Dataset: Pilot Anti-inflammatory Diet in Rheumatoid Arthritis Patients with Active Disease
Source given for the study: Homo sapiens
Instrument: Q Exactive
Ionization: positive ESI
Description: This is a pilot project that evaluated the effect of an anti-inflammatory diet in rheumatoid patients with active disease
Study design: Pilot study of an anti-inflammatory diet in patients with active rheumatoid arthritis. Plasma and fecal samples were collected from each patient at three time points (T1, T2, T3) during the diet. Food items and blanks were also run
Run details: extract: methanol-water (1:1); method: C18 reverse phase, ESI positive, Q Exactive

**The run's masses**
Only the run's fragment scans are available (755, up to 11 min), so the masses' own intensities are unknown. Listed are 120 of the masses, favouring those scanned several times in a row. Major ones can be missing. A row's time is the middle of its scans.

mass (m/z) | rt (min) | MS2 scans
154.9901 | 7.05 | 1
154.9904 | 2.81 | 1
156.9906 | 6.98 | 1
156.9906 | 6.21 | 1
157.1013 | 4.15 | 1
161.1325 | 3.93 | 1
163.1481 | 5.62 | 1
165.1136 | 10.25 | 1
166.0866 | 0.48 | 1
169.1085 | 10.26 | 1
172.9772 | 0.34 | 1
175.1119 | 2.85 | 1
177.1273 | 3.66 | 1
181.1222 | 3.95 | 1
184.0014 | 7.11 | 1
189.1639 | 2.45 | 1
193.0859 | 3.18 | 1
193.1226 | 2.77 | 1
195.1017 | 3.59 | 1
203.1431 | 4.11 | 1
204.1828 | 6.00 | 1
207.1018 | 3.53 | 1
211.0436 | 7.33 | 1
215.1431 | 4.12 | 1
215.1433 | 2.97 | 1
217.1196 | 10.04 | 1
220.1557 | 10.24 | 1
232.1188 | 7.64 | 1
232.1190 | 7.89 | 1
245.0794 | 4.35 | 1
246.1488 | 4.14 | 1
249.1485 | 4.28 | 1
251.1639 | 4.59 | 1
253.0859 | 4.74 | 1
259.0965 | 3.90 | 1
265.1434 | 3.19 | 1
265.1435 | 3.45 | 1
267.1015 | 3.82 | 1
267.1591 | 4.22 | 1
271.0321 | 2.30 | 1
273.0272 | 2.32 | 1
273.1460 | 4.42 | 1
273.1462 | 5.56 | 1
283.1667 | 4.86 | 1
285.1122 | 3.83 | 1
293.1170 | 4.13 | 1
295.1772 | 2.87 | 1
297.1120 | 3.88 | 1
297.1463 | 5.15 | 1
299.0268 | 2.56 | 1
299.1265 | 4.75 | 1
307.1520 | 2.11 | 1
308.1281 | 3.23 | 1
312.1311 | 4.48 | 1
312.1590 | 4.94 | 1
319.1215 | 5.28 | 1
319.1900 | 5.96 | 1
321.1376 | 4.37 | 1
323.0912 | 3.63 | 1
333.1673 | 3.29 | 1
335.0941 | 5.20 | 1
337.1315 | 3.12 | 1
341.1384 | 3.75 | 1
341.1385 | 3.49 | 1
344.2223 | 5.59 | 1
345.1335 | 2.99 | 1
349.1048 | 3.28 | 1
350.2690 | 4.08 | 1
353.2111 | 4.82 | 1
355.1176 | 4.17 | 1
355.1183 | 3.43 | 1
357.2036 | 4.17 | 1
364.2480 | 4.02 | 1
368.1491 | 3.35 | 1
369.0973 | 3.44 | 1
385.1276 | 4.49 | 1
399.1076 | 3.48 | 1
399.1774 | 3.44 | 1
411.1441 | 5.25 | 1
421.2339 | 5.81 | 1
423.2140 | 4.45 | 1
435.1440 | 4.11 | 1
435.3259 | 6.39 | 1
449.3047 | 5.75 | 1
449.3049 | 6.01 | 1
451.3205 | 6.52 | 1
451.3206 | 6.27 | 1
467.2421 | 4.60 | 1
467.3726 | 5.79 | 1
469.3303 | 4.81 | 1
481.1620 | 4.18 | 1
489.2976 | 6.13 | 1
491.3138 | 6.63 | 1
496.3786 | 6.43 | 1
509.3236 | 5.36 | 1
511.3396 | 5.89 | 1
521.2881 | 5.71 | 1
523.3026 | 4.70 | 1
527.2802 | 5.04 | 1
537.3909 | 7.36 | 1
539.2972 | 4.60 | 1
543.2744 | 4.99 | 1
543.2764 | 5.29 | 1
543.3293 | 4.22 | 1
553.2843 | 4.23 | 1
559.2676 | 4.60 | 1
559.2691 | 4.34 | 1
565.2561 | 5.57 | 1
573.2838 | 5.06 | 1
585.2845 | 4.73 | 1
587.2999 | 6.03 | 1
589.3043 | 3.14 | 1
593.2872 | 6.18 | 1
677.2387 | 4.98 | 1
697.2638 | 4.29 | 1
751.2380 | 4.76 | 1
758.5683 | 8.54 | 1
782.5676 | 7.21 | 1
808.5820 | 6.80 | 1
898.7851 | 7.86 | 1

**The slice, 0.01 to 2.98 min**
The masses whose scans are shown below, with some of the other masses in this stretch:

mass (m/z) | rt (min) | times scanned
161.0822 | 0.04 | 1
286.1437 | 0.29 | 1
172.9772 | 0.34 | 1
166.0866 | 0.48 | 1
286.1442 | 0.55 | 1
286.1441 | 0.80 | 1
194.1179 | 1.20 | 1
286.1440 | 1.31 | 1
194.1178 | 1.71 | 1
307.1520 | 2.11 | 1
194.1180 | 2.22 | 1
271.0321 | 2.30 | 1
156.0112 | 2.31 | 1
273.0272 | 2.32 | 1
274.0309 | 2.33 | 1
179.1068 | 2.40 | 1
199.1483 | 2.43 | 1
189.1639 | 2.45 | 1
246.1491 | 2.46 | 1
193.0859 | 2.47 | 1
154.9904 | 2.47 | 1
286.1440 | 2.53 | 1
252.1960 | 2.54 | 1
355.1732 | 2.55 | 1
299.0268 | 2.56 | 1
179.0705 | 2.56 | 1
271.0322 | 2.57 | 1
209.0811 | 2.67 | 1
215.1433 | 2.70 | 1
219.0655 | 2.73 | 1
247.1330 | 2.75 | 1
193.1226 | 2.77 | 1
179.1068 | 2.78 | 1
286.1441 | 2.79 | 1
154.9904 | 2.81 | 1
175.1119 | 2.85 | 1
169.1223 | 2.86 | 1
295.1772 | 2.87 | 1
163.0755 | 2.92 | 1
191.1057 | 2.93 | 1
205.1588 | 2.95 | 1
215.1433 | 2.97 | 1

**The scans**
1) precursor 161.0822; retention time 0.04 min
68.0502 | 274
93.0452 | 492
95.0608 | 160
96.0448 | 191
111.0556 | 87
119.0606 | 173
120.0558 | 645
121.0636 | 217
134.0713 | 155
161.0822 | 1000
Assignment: The ion is C8H9N4+.
Peak assignments:
- 68.0502: C4H6N+
- 93.0452: C5H5N2+
- 95.0608: C5H7N2+
- 119.0606: C7H7N2+
- 120.0558: C6H6N3+
- 121.0636: C6H7N3+•
- 134.0713: C7H8N3+
- 161.0822: C8H9N4+ precursor

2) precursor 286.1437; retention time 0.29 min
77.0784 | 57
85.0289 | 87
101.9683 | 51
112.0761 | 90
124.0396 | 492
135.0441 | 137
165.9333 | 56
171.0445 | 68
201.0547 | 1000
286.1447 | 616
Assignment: Likely Piperine, O=C(C=CC=Cc1ccc2c(c1)OCO2)N1CCCCC1 (C17H19NO3, [M+H]+).
Possible structures for C17H19NO3 [M+H]+ (probability):
- Piperine, O=C(C=CC=Cc1ccc2c(c1)OCO2)N1CCCCC1 85%
- other 15%
Peak assignments:
- 85.0289: C4H5O2+
- 112.0761: C6H10NO+ (piece *C(=O)N1CCCCC1)
- 124.0396: C6H6NO2+
- 135.0441: C8H7O2+
- 171.0445: C11H7O2+
- 201.0547: C12H9O3+ (piece *C(=O)C=CC=Cc1ccc2c(c1)OCO2)
- 286.1447: C17H20NO3+ precursor

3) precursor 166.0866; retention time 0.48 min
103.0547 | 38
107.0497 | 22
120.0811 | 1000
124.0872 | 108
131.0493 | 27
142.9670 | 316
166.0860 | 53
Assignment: The ion is C9H12NO2+.
Peak assignments:
- 120.0811: C8H10N+
- 166.0860: C9H12NO2+ precursor

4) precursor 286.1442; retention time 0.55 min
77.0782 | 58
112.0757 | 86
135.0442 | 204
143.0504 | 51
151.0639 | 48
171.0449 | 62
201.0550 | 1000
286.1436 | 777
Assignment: Level 2: Piperine | C17H19NO3 | [M+H]+ | O=C(C=CC=Cc1ccc2c(c1)OCO2)N1CCCCC1.
Peak assignments:
- 112.0757: C6H10NO+ (piece *C(=O)N1CCCCC1)
- 135.0442: C8H7O2+
- 143.0504: C10H7O+
- 171.0449: C11H7O2+
- 201.0550: C12H9O3+ (piece *C(=O)C=CC=Cc1ccc2c(c1)OCO2)
- 286.1436: C17H20NO3+ precursor

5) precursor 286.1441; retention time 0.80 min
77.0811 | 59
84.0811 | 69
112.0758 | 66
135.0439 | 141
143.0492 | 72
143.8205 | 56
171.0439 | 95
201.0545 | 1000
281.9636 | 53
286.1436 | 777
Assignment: [M+H]+, C17H19NO3, O=C(C=CC=Cc1ccc2c(c1)OCO2)N1CCCCC1, Piperine [level 2] A positional isomer or stereoisomer could give the same spectrum.
Peak assignments:
- 84.0811: C5H10N+ tetrahydropyridinium (piperidine type)
- 112.0758: C6H10NO+ (piece *C(=O)N1CCCCC1)
- 135.0439: C8H7O2+
- 143.0492: C10H7O+
- 171.0439: C11H7O2+
- 201.0545: C12H9O3+ (piece *C(=O)C=CC=Cc1ccc2c(c1)OCO2)
- 286.1436: C17H20NO3+ precursor

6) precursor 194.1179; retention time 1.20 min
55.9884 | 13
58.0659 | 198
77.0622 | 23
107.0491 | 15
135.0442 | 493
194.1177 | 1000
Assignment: [M]+ of C11H16NO2; best candidate, uncertain: (4-carboxyphenyl)methyl-trimethylazanium, C[N+](C)(C)Cc1ccc(C(=O)O)cc1.
Possible structures for C11H16NO2 [M]+ (probability):
- (4-carboxyphenyl)methyl-trimethylazanium, C[N+](C)(C)Cc1ccc(C(=O)O)cc1 58%
- (3-carboxyphenyl)methyl-trimethylazanium, C[N+](C)(C)Cc1cccc(C(=O)O)c1 6%
- other 36%
Peak assignments:
- 58.0659: C3H8N+
- 135.0442: C8H7O2+
- 194.1177: C11H16NO2+ precursor

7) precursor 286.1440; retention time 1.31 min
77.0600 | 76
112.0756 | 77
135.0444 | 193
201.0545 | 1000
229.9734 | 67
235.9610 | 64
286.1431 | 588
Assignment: The ion is C17H20NO3+.
Peak assignments:
- 77.0600: C3H9O2+
- 112.0756: C6H10NO+
- 135.0444: C8H7O2+
- 201.0545: C12H9O3+
- 286.1431: C17H20NO3+ precursor

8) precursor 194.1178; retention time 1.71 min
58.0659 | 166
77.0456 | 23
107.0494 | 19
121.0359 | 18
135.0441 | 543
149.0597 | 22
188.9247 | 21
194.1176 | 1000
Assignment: [M]+ of C11H16NO2; best candidate, uncertain: (4-carboxyphenyl)methyl-trimethylazanium, C[N+](C)(C)Cc1ccc(C(=O)O)cc1.
Possible structures for C11H16NO2 [M]+ (probability):
- (4-carboxyphenyl)methyl-trimethylazanium, C[N+](C)(C)Cc1ccc(C(=O)O)cc1 58%
- (3-carboxyphenyl)methyl-trimethylazanium, C[N+](C)(C)Cc1cccc(C(=O)O)c1 6%
- other 36%
Peak assignments:
- 58.0659: C3H8N+
- 135.0441: C8H7O2+
- 149.0597: C9H9O2+
- 194.1176: C11H16NO2+ precursor

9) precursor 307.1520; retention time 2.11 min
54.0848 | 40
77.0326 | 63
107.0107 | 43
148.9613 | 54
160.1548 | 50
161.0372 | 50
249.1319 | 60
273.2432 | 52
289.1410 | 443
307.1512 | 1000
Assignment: Best ion formula, uncertain: C15H24NaO5+.
Peak assignments:
- 107.0107: C4H4NaO2+
- 289.1410: C15H22NaO4+
- 307.1512: C15H24NaO5+ precursor

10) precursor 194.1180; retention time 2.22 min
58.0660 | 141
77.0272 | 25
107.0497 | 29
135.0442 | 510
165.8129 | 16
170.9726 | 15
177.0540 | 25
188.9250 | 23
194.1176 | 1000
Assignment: [M]+ of C11H16NO2; best candidate, uncertain: (4-carboxyphenyl)methyl-trimethylazanium, C[N+](C)(C)Cc1ccc(C(=O)O)cc1.
Possible structures for C11H16NO2 [M]+ (probability):
- (4-carboxyphenyl)methyl-trimethylazanium, C[N+](C)(C)Cc1ccc(C(=O)O)cc1 57%
- (3-carboxyphenyl)methyl-trimethylazanium, C[N+](C)(C)Cc1cccc(C(=O)O)c1 6%
- other 37%
Peak assignments:
- 58.0660: C3H8N+
- 107.0497: C7H7O+
- 135.0442: C8H7O2+
- 194.1176: C11H16NO2+ precursor

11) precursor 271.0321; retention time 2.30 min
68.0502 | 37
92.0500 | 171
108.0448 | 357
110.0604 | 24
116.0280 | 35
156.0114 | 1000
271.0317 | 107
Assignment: [M+H]+ of sulfamethizole (C9H10N4O2S2); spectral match. Cc1nnc(NS(=O)(=O)c2ccc(N)cc2)s1.
Peak assignments:
- 92.0500: C6H6N+ (piece *c1ccc(N)cc1)
- 108.0448: C6H6NO+
- 110.0604: C6H8NO+
- 116.0280: C3H6N3S+
- 156.0114: C6H6NO2S+ (piece *S(=O)(=O)c1ccc(N)cc1)
- 271.0317: C9H11N4O2S2+ precursor

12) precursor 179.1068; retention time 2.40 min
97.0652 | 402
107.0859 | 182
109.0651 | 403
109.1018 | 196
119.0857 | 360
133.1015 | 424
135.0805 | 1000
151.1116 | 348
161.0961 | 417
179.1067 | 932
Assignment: The ion is C11H15O2+.
Peak assignments:
- 97.0652: C6H9O+
- 107.0859: C8H11+
- 109.0651: C7H9O+
- 109.1018: C8H13+
- 119.0857: C9H11+
- 133.1015: C10H13+
- 135.0805: C9H11O+
- 151.1116: C10H15O+
- 161.0961: C11H13O+
- 179.1067: C11H15O2+ precursor

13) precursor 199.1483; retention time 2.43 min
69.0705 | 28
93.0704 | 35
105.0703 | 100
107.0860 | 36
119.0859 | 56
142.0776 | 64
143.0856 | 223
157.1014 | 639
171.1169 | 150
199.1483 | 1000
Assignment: The ion is C15H19+.
Peak assignments:
- 69.0705: C5H9+
- 93.0704: C7H9+
- 105.0703: C8H9+
- 107.0860: C8H11+
- 119.0859: C9H11+
- 142.0776: C11H10+•
- 143.0856: C11H11+
- 157.1014: C12H13+
- 171.1169: C13H15+
- 199.1483: C15H19+ precursor

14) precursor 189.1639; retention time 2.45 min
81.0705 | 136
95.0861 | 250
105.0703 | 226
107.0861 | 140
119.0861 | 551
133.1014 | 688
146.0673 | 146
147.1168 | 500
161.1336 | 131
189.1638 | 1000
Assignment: The ion is C14H21+.
Peak assignments:
- 81.0705: C6H9+
- 95.0861: C7H11+
- 105.0703: C8H9+
- 107.0861: C8H11+
- 119.0861: C9H11+
- 133.1014: C10H13+
- 147.1168: C11H15+
- 161.1336: C12H17+
- 189.1638: C14H21+ precursor

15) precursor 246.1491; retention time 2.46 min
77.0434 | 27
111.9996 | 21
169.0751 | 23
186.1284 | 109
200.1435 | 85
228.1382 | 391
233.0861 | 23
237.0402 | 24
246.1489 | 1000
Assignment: The ion is C15H20NO2+.
Peak assignments:
- 186.1284: C13H16N+
- 200.1435: C14H18N+
- 228.1382: C15H18NO+
- 246.1489: C15H20NO2+ precursor

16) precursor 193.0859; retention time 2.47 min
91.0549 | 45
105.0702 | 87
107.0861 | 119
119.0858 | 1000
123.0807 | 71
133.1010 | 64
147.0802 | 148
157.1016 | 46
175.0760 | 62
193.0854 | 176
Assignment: The ion is C11H13O3+.
Peak assignments:
- 91.0549: C7H7+
- 105.0702: C8H9+
- 107.0861: C8H11+
- 119.0858: C9H11+
- 123.0807: C8H11O+
- 147.0802: C10H11O+
- 175.0760: C11H11O2+
- 193.0854: C11H13O3+ precursor

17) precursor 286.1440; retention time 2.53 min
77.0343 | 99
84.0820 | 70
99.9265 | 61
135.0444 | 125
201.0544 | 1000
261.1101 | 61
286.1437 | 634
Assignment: The ion is C17H20NO3+.
Peak assignments:
- 135.0444: C8H7O2+
- 201.0544: C12H9O3+
- 286.1437: C17H20NO3+ precursor

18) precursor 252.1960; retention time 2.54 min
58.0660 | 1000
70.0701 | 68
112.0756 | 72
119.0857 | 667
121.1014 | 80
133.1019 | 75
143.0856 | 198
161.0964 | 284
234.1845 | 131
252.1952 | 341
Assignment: The ion is C15H26NO2+.
Peak assignments:
- 58.0660: C3H8N+
- 112.0756: C6H10NO+
- 119.0857: C9H11+
- 121.1014: C9H13+
- 133.1019: C10H13+
- 252.1952: C15H26NO2+ precursor

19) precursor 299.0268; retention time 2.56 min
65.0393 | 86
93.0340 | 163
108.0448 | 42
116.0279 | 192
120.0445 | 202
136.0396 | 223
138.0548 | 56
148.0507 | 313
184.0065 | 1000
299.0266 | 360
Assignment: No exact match. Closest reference: sulfamethizole, Cc1nnc(NS(=O)(=O)c2ccc(N)cc2)s1 ([M+H]+ 271.0318), shifted by +27.9949 (+CO). So [M+H]+ of C10H10N4O3S2. Treat the relationship as a lead only.
Peak assignments:
- 65.0393: C5H5+
- 93.0340: C6H5O+
- 108.0448: C6H6NO+
- 116.0279: C3H6N3S+
- 120.0445: C7H6NO+
- 136.0396: C7H6NO2+
- 138.0548: C7H8NO2+
- 148.0507: C7H6N3O+
- 184.0065: C7H6NO3S+
- 299.0266: C10H11N4O3S2+ precursor

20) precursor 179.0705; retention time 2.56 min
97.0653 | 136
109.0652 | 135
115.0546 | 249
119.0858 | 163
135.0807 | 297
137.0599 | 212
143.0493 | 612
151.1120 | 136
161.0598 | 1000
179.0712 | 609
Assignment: Likely formula C10H10O3 ([M+H]+, ion C10H11O3+).
Possible structures for C10H10O3 [M+H]+ (probability):
- Osmundacetone, CC(=O)C=Cc1ccc(O)c(O)c1 8%
- 2-Oxo-4-phenylbutyric acid, O=C(O)C(=O)CCc1ccccc1 3%
- other 89%
Peak assignments:
- 97.0653: C6H9O+
- 109.0652: C7H9O+
- 115.0546: C9H7+
- 135.0807: C9H11O+
- 137.0599: C8H9O2+
- 143.0493: C10H7O+
- 161.0598: C10H9O2+
- 179.0712: C10H11O3+ precursor

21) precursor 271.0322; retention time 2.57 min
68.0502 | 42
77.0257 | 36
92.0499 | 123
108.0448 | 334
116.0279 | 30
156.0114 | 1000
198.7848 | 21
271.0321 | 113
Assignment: Best structure, with high confidence: sulfamethizole, Cc1nnc(NS(=O)(=O)c2ccc(N)cc2)s1 (C9H10N4O2S2, [M+H]+).
Possible structures for C9H10N4O2S2 [M+H]+ (probability):
- sulfamethizole, Cc1nnc(NS(=O)(=O)c2ccc(N)cc2)s1 93%
- other 7%
Peak assignments:
- 68.0502: C4H6N+
- 92.0499: C6H6N+ (piece *c1ccc(N)cc1)
- 108.0448: C6H6NO+
- 156.0114: C6H6NO2S+ (piece *S(=O)(=O)c1ccc(N)cc1)
- 271.0321: C9H11N4O2S2+ precursor

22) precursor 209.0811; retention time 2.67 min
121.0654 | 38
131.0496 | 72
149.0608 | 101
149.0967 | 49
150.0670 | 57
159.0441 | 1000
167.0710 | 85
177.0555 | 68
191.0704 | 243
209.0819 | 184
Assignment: The ion is C11H13O4+.
Peak assignments:
- 131.0496: C9H7O+
- 149.0608: C9H9O2+
- 159.0441: C10H7O2+
- 167.0710: C9H11O3+
- 177.0555: C10H9O3+
- 191.0704: C11H11O3+
- 209.0819: C11H13O4+ precursor

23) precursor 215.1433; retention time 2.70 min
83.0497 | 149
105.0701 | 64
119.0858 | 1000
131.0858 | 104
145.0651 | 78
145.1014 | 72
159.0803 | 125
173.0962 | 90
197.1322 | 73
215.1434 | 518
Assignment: The ion is C15H19O+.
Peak assignments:
- 83.0497: C5H7O+
- 105.0701: C8H9+
- 119.0858: C9H11+
- 131.0858: C10H11+
- 145.0651: C10H9O+
- 145.1014: C11H13+
- 159.0803: C11H11O+
- 173.0962: C12H13O+
- 197.1322: C15H17+
- 215.1434: C15H19O+ precursor

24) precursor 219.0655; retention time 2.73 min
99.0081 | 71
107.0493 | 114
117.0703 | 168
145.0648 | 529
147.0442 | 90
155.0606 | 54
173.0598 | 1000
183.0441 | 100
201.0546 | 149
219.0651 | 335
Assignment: Likely formula C12H10O4 ([M+H]+, ion C12H11O4+).
Peak assignments:
- 99.0081: C4H3O3+
- 107.0493: C7H7O+
- 117.0703: C9H9+
- 145.0648: C10H9O+
- 147.0442: C9H7O2+
- 173.0598: C11H9O2+
- 183.0441: C12H7O2+
- 201.0546: C12H9O3+
- 219.0651: C12H11O4+ precursor

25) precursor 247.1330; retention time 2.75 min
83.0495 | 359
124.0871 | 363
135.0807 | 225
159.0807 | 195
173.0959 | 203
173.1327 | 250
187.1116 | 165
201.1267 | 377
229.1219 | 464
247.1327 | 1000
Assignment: The ion is C15H19O3+.
Peak assignments:
- 83.0495: C5H7O+
- 135.0807: C9H11O+
- 159.0807: C11H11O+
- 173.0959: C12H13O+
- 173.1327: C13H17+
- 187.1116: C13H15O+
- 229.1219: C15H17O2+
- 247.1327: C15H19O3+ precursor

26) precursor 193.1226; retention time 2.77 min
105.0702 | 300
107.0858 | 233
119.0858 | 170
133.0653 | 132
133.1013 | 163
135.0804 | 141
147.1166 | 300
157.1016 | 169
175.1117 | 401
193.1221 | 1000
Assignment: The ion is C12H17O2+.
Peak assignments:
- 105.0702: C8H9+
- 107.0858: C8H11+
- 119.0858: C9H11+
- 133.0653: C9H9O+
- 133.1013: C10H13+
- 135.0804: C9H11O+
- 147.1166: C11H15+
- 157.1016: C12H13+
- 175.1117: C12H15O+
- 193.1221: C12H17O2+ precursor

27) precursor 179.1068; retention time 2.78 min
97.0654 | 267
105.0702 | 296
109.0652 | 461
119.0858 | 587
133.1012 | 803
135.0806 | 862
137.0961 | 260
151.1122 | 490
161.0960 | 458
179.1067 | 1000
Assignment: The ion is C11H15O2+.
Peak assignments:
- 97.0654: C6H9O+
- 105.0702: C8H9+
- 109.0652: C7H9O+
- 119.0858: C9H11+
- 133.1012: C10H13+
- 135.0806: C9H11O+
- 137.0961: C9H13O+
- 151.1122: C10H15O+
- 161.0960: C11H13O+
- 179.1067: C11H15O2+ precursor

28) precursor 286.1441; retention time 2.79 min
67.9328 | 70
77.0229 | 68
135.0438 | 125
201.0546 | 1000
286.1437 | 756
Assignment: The ion is C17H20NO3+.
Peak assignments:
- 77.0229: C2H5O3+
- 135.0438: C8H7O2+
- 201.0546: C12H9O3+
- 286.1437: C17H20NO3+ precursor

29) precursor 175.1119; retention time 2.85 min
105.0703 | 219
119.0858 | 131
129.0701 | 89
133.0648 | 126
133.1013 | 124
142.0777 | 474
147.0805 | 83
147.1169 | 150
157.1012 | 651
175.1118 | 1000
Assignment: The ion is C12H15O+.
Peak assignments:
- 105.0703: C8H9+
- 119.0858: C9H11+
- 129.0701: C10H9+
- 133.0648: C9H9O+
- 133.1013: C10H13+
- 142.0777: C11H10+•
- 147.0805: C10H11O+
- 147.1169: C11H15+
- 157.1012: C12H13+
- 175.1118: C12H15O+ precursor

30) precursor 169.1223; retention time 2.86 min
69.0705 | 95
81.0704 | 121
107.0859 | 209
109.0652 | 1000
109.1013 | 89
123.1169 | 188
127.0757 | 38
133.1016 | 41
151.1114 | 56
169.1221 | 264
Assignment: The ion is C10H17O2+.
Peak assignments:
- 69.0705: C5H9+
- 81.0704: C6H9+
- 107.0859: C8H11+
- 109.0652: C7H9O+
- 109.1013: C8H13+
- 123.1169: C9H15+
- 133.1016: C10H13+
- 151.1114: C10H15O+
- 169.1221: C10H17O2+ precursor

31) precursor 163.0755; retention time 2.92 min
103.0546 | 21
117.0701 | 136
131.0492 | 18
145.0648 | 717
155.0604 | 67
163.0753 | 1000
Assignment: Likely formula C10H10O2 ([M+H]+, ion C10H11O2+).
Peak assignments:
- 117.0701: C9H9+
- 145.0648: C10H9O+
- 163.0753: C10H11O2+ precursor

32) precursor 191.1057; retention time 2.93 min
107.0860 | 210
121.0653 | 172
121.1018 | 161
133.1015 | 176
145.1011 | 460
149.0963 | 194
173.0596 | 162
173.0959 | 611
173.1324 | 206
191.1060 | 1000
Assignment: Likely formula C12H14O2 ([M+H]+, ion C12H15O2+).
Possible structures for C12H14O2 [M+H]+ (probability):
- Ligustilide, CCCC=C1OC(=O)C2=C1CCC=C2 36%
- other 64%
Peak assignments:
- 107.0860: C8H11+
- 121.0653: C8H9O+
- 121.1018: C9H13+
- 133.1015: C10H13+
- 145.1011: C11H13+
- 149.0963: C10H13O+
- 173.0959: C12H13O+
- 191.1060: C12H15O2+ precursor

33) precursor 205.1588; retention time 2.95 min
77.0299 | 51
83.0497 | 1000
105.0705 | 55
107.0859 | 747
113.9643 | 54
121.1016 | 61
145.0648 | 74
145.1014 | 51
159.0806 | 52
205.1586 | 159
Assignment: The ion is C14H21O+.
Peak assignments:
- 83.0497: C5H7O+
- 105.0705: C8H9+
- 107.0859: C8H11+
- 121.1016: C9H13+
- 145.1014: C11H13+
- 205.1586: C14H21O+ precursor

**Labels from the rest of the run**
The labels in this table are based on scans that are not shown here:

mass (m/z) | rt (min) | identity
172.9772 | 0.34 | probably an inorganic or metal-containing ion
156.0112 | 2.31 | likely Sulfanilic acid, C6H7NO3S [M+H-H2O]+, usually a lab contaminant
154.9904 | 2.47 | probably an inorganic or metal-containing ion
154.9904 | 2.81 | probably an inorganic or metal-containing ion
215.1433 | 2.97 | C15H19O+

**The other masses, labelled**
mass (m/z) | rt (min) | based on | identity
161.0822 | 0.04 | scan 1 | C8H9N4+
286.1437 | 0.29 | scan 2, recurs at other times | likely Piperine, C17H19NO3 [M+H]+ (perhaps background, or a peak's tail)
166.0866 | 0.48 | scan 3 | C9H12NO2+
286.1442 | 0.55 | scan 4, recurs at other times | putatively Piperine, C17H19NO3 [M+H]+ (perhaps background, or a peak's tail)
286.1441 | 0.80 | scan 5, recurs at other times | putatively Piperine, C17H19NO3 [M+H]+ (perhaps background, or a peak's tail)
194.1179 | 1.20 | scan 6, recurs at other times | tentatively (4-carboxyphenyl)methyl-trimethylazanium, C11H16NO2 [M]+, usually a lab contaminant (perhaps background, or a peak's tail)
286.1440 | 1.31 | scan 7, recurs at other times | C17H20NO3+ (perhaps background, or a peak's tail)
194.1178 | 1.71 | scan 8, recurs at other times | tentatively (4-carboxyphenyl)methyl-trimethylazanium, C11H16NO2 [M]+, usually a lab contaminant (perhaps background, or a peak's tail)
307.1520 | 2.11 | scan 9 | tentatively C15H24NaO5+
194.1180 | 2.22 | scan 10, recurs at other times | tentatively (4-carboxyphenyl)methyl-trimethylazanium, C11H16NO2 [M]+, usually a lab contaminant (perhaps background, or a peak's tail)
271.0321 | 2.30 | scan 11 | putatively sulfamethizole, C9H10N4O2S2 [M+H]+, often an added standard
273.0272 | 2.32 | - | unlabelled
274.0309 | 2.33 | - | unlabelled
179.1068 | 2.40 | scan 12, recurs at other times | C11H15O2+ (perhaps background, or a peak's tail)
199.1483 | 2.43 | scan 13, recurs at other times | C15H19+ (perhaps background, or a peak's tail)
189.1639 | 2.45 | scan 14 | C14H21+
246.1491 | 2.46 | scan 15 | C15H20NO2+
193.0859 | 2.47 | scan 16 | C11H13O3+
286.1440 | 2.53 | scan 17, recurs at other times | C17H20NO3+ (perhaps background, or a peak's tail)
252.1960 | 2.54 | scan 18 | C15H26NO2+
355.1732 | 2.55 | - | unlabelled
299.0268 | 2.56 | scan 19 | probably C10H10N4O3S2 [M+H]+
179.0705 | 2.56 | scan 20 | probably C10H10O3 [M+H]+
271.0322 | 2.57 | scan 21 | sulfamethizole, C9H10N4O2S2 [M+H]+, often an added standard
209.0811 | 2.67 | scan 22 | C11H13O4+
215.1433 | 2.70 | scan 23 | C15H19O+
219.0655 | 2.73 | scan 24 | probably C12H10O4 [M+H]+
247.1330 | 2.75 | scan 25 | C15H19O3+
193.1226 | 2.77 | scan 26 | C12H17O2+
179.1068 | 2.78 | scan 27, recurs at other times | C11H15O2+ (perhaps background, or a peak's tail)
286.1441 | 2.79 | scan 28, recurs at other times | C17H20NO3+ (perhaps background, or a peak's tail)
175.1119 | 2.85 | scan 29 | C12H15O+
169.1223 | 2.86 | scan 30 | C10H17O2+
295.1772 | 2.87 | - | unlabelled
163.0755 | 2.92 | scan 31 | probably C10H10O2 [M+H]+
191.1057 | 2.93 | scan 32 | probably C12H14O2 [M+H]+
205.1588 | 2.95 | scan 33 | C14H21O+